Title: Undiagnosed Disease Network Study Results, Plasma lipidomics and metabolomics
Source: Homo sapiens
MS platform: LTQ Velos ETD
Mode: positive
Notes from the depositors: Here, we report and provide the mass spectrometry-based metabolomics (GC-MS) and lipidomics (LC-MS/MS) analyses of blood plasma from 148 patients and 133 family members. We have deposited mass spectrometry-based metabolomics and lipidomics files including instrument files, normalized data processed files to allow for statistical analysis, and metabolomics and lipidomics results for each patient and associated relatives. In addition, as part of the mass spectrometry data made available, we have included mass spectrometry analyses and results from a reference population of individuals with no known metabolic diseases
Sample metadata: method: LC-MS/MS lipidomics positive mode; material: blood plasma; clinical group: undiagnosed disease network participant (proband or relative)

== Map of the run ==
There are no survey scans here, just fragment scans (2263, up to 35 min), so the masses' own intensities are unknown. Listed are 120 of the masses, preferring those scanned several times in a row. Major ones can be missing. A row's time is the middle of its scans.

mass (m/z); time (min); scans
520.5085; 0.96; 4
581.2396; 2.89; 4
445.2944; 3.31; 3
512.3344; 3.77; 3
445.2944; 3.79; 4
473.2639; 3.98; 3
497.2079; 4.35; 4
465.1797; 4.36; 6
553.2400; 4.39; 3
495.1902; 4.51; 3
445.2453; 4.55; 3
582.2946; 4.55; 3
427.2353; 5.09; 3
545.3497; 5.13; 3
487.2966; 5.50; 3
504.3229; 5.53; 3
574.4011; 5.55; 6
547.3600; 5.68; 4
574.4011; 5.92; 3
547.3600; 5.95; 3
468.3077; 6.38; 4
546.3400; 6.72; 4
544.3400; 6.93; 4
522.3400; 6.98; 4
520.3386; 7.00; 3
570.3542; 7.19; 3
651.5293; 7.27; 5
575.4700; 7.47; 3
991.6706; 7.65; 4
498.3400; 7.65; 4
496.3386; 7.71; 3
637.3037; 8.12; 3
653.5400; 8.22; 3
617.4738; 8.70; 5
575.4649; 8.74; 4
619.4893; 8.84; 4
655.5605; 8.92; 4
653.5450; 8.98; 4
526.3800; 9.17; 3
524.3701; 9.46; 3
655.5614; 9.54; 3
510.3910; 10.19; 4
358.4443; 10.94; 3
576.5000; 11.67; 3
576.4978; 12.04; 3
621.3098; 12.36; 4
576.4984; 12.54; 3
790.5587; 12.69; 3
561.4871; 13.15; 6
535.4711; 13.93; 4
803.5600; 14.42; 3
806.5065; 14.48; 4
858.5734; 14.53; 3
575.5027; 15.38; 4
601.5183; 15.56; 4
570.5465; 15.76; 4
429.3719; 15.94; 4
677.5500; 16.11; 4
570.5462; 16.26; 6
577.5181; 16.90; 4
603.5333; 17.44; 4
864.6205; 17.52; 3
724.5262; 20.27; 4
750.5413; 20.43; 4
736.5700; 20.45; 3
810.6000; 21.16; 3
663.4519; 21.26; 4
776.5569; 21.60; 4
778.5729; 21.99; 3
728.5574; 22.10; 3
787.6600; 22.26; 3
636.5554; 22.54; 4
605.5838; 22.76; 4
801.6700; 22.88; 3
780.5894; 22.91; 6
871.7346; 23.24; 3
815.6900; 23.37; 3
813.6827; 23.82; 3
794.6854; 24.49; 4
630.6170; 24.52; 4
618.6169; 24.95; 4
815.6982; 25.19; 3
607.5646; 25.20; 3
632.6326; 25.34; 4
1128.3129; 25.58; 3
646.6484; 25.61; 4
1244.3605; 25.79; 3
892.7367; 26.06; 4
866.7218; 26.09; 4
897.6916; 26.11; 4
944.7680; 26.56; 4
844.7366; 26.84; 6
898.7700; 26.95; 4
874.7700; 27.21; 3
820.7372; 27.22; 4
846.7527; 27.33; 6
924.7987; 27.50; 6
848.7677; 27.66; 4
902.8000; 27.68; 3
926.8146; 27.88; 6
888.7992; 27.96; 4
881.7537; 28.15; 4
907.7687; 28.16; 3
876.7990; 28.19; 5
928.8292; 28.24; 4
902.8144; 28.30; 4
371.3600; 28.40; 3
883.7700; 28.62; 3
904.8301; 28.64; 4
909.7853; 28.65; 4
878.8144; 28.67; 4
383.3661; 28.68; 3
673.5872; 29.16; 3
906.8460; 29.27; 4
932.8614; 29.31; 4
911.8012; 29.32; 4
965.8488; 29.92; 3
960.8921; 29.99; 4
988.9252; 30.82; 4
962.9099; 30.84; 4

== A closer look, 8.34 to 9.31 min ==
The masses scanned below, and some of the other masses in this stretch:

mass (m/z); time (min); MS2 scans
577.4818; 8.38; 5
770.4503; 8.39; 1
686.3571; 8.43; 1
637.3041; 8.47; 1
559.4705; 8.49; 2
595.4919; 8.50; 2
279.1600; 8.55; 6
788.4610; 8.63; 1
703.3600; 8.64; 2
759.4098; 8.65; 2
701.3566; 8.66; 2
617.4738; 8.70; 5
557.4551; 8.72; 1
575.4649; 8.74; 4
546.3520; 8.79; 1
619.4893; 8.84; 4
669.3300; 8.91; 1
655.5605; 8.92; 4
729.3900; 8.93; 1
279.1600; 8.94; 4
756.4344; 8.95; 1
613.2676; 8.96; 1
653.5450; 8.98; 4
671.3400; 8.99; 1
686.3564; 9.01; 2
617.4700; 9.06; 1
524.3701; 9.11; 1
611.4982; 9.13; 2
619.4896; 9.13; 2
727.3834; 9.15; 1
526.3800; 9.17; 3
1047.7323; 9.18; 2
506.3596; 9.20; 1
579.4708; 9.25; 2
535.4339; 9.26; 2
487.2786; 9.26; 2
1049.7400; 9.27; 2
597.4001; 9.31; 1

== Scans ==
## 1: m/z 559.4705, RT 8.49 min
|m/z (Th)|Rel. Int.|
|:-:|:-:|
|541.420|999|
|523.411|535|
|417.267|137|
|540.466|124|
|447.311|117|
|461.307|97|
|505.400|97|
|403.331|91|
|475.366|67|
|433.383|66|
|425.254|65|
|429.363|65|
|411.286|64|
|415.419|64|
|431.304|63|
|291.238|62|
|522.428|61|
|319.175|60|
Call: Ion formula C36H63O4+; adduct and structure open. A better scan would help confirm this. Some main peaks are unassigned, so the spectrum may be mixed.

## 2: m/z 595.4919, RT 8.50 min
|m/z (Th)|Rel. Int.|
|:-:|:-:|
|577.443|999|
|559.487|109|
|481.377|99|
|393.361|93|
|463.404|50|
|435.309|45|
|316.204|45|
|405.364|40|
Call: Tentative composition C36H67O6+. A better scan would help confirm this. Some main peaks are unassigned, so the spectrum may be mixed.

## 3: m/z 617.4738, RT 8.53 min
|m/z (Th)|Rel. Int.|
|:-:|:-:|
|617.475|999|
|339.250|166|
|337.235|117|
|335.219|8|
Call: Tentative composition C36H66NaO6+. Estimated probability 0.68.

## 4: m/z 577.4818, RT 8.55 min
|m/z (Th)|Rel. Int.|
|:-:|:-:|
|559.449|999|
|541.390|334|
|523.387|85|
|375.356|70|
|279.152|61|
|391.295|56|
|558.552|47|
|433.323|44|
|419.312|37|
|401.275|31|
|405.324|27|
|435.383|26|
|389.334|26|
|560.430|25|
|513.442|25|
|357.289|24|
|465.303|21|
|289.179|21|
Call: Ion formula C36H65O5+; adduct and structure open. A better scan would help confirm this. Some main peaks are unassigned, so the spectrum may be mixed.

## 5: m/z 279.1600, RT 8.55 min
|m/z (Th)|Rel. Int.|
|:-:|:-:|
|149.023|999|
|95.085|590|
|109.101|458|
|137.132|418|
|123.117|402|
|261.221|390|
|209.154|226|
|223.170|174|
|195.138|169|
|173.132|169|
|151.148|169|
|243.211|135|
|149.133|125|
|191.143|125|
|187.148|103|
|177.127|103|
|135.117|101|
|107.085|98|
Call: Ion C16H23O4+, likely [M+H]+ of C16H22O4; structure open. Estimated probability 0.96. Likely class: Benzene and substituted derivatives.

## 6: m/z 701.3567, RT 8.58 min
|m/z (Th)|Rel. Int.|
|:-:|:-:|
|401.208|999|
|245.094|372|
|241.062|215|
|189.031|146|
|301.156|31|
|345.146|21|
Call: Fragment formulas: 401.208 C20H34O6P+, 245.094 C11H18O4P+. Tentative composition C35H59O10P2+. Estimated probability 0.75.

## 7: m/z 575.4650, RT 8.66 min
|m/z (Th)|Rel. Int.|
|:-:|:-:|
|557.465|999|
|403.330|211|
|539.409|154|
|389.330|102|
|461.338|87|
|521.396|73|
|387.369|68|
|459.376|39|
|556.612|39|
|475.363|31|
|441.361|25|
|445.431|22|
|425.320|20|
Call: Tentative composition C36H63O5+. Some main peaks are unassigned, so the spectrum may be mixed.

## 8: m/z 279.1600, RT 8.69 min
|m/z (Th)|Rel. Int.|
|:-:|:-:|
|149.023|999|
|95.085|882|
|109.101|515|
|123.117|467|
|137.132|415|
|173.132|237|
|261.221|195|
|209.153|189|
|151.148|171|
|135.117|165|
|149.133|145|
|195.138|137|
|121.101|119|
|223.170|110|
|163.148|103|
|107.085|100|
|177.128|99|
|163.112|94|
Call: Ion C16H23O4+, likely [M+H]+ of C16H22O4; structure open. Estimated probability 0.96. Likely class: Benzene and substituted derivatives.

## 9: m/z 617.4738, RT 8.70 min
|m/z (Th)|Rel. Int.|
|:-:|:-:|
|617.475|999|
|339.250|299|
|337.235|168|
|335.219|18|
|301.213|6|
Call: Tentative composition C36H66NaO6+. Estimated probability 0.68.

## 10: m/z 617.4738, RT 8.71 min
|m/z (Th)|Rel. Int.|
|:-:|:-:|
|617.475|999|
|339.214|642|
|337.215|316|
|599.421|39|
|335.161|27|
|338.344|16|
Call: Tentative composition C36H66NaO6+. A better scan would help confirm this. Estimated probability 0.88.

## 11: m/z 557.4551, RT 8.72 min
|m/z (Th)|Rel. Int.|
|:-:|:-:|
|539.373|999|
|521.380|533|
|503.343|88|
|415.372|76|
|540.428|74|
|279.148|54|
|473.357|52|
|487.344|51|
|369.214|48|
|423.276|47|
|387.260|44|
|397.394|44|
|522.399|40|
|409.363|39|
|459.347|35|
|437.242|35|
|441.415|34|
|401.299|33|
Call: Tentative composition C36H61O4+. A better scan would help confirm this.

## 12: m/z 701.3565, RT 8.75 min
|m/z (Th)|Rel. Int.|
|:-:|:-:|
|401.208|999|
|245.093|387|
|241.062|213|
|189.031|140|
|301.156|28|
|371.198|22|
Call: Peaks explained: 401.208 C20H34O6P+, 245.093 C11H18O4P+. Tentative composition C35H59O10P2+. Estimated probability 0.75.

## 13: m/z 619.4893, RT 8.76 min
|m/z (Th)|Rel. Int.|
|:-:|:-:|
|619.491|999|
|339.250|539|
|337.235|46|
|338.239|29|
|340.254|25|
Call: Assigned ions: 339.250 C18H36NaO4+, 337.235 C18H34NaO4+. Tentative composition C36H68NaO6+. Estimated probability 0.61.

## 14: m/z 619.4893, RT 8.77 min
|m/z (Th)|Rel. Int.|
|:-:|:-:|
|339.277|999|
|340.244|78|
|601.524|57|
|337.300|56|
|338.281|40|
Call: Tentative composition C36H68NaO6+. A better scan would help confirm this.

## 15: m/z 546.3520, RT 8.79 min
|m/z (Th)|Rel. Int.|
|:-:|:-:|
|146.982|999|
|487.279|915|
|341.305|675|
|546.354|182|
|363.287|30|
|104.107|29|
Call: Probably LPC 18:0, C26H54NO7P, as [M+Na]+. Estimated probability 0.74.

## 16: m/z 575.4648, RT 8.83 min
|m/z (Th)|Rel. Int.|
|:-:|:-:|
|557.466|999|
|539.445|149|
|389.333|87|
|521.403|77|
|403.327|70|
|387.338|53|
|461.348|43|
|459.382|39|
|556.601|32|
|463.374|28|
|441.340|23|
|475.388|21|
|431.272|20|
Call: Ion formula C36H63O5+; adduct and structure open. A better scan would help confirm this. Some main peaks are unassigned, so the spectrum may be mixed.

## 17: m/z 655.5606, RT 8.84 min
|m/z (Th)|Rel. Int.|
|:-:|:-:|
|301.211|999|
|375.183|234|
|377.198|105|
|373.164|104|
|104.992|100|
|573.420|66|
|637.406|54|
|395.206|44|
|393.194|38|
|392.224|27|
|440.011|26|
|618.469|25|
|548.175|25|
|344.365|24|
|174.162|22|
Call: Tentative composition C38H75N2O6+. A better scan would help confirm this. Estimated probability 0.78.

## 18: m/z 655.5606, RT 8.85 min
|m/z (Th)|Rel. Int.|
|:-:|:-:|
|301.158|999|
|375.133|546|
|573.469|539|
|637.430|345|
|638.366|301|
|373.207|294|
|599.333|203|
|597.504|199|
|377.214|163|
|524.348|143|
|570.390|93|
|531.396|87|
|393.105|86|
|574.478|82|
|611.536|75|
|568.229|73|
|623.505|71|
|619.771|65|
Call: Tentative composition C38H75N2O6+. A better scan would help confirm this.

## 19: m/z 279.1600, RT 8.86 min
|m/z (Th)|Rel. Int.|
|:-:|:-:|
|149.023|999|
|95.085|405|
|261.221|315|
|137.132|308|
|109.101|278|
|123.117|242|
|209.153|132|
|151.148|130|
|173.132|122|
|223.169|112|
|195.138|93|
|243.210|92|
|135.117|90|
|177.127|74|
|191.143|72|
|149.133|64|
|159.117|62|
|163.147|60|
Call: Assigned ions: 209.153 C13H21O2+, 149.023 C8H5O3+, 137.132 C10H17+, 123.117 C9H15+, 109.101 C8H13+, 95.085 C7H11+. Ion C16H23O4+, likely [M+H]+ of C16H22O4; structure open. Estimated probability 0.97. Likely class: Benzene and substituted derivatives.

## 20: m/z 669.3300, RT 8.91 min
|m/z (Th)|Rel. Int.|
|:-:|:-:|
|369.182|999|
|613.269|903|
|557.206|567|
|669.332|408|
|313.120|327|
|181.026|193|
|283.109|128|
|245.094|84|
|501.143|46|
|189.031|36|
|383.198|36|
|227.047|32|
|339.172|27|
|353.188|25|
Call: Candidate ion formulas, none certain: C34H55O9P2+ 0.23. Neutral losses: C4H8 to 613.269.

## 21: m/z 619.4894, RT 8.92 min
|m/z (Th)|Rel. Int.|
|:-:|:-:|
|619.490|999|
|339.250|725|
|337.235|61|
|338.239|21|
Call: Fragment formulas: 339.250 C18H36NaO4+, 337.235 C18H34NaO4+. Tentative composition C36H68NaO6+. Estimated probability 0.61.

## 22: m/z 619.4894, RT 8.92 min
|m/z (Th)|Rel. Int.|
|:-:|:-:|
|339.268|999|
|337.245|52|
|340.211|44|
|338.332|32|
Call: Tentative composition C36H68NaO6+.

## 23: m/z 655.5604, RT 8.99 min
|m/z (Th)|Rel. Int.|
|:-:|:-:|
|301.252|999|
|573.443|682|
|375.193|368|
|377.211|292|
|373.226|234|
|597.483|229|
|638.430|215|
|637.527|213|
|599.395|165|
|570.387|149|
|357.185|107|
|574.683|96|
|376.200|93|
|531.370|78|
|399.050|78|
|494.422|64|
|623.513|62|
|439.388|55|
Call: Tentative composition C38H75N2O6+.

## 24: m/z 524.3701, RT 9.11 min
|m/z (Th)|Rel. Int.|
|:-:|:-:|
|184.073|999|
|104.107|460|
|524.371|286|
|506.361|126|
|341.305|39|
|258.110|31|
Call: lysophosphatidylcholine; LPC 18:0; C26H54NO7P; [M+H]+.

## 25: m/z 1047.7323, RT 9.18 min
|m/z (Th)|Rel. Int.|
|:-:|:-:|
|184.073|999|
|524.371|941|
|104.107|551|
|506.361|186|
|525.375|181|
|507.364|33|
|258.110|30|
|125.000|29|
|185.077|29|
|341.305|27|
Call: Elutes with scan 24, and together they fit one molecule, C26H54NO7P, as [M+H]+ there and [2M+H]+ here. That would make the ion C52H109N2O14P2+.

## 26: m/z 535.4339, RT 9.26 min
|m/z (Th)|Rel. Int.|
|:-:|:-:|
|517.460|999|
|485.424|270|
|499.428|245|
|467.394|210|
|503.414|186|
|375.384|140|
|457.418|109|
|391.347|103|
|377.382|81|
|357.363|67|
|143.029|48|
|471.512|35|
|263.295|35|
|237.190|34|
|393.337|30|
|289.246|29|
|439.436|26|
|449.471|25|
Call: Tentative composition C33H59O5+. A better scan would help confirm this. Some main peaks are unassigned, so the spectrum may be mixed.

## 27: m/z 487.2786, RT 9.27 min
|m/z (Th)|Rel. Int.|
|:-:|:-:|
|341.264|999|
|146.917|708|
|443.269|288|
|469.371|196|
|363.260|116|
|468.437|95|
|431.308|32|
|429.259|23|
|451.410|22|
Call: Tentative composition C23H45NaO7P+. A better scan would help confirm this.

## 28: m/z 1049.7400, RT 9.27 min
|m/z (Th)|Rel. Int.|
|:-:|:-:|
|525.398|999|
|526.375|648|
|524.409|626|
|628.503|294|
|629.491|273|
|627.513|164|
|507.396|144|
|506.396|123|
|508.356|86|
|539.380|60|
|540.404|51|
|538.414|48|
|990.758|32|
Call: Tentative composition C52H109N2O14P2+. What was isolated is the M+2 isotope of that ion.

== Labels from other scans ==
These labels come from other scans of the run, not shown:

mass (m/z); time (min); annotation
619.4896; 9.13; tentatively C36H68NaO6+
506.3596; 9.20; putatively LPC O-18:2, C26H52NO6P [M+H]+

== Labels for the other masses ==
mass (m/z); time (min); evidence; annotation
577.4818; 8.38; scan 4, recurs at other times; probably C36H65O5+ (the spectrum may be mixed) (perhaps background, or a peak's tail)
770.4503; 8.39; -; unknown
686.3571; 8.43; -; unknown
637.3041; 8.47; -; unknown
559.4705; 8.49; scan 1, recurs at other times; probably C36H63O4+ (the spectrum may be mixed) (perhaps background, or a peak's tail)
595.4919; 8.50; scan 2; tentatively C36H67O6+ (the spectrum may be mixed)
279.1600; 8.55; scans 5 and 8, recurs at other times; probably C16H22O4 [M+H]+ (perhaps background, or a peak's tail)
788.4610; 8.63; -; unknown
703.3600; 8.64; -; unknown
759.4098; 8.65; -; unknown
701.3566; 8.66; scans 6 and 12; tentatively C35H59O10P2+
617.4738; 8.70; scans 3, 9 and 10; tentatively C36H66NaO6+
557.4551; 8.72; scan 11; tentatively C36H61O4+
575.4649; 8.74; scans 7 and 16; tentatively C36H63O5+ (the spectrum may be mixed)
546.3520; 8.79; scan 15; likely LPC 18:0, C26H54NO7P [M+Na]+
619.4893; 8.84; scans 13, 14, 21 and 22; tentatively C36H68NaO6+
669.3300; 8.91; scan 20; unknown
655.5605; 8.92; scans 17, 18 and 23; tentatively C38H75N2O6+
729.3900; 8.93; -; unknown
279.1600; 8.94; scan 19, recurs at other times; probably C16H22O4 [M+H]+ (perhaps background, or a peak's tail)
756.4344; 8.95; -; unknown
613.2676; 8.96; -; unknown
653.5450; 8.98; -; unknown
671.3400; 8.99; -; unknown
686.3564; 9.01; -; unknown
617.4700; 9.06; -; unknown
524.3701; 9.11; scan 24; LPC 18:0, C26H54NO7P [M+H]+
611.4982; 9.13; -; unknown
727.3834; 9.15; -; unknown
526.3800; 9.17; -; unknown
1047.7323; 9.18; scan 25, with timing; probably [2M+H]+ of the molecule that gives 524.3701 (LPC 18:0)
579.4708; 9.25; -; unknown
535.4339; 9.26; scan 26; tentatively C33H59O5+ (the spectrum may be mixed)
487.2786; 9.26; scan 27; tentatively C23H45NaO7P+
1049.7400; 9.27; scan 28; perhaps an isotope peak of C52H109N2O14P2+
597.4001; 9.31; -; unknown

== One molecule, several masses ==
- At 9.11 min, 2 masses probably come from one molecule, LPC 18:0 (C26H54NO7P): 524.3701 [M+H]+ and 1047.7323 [2M+H]+.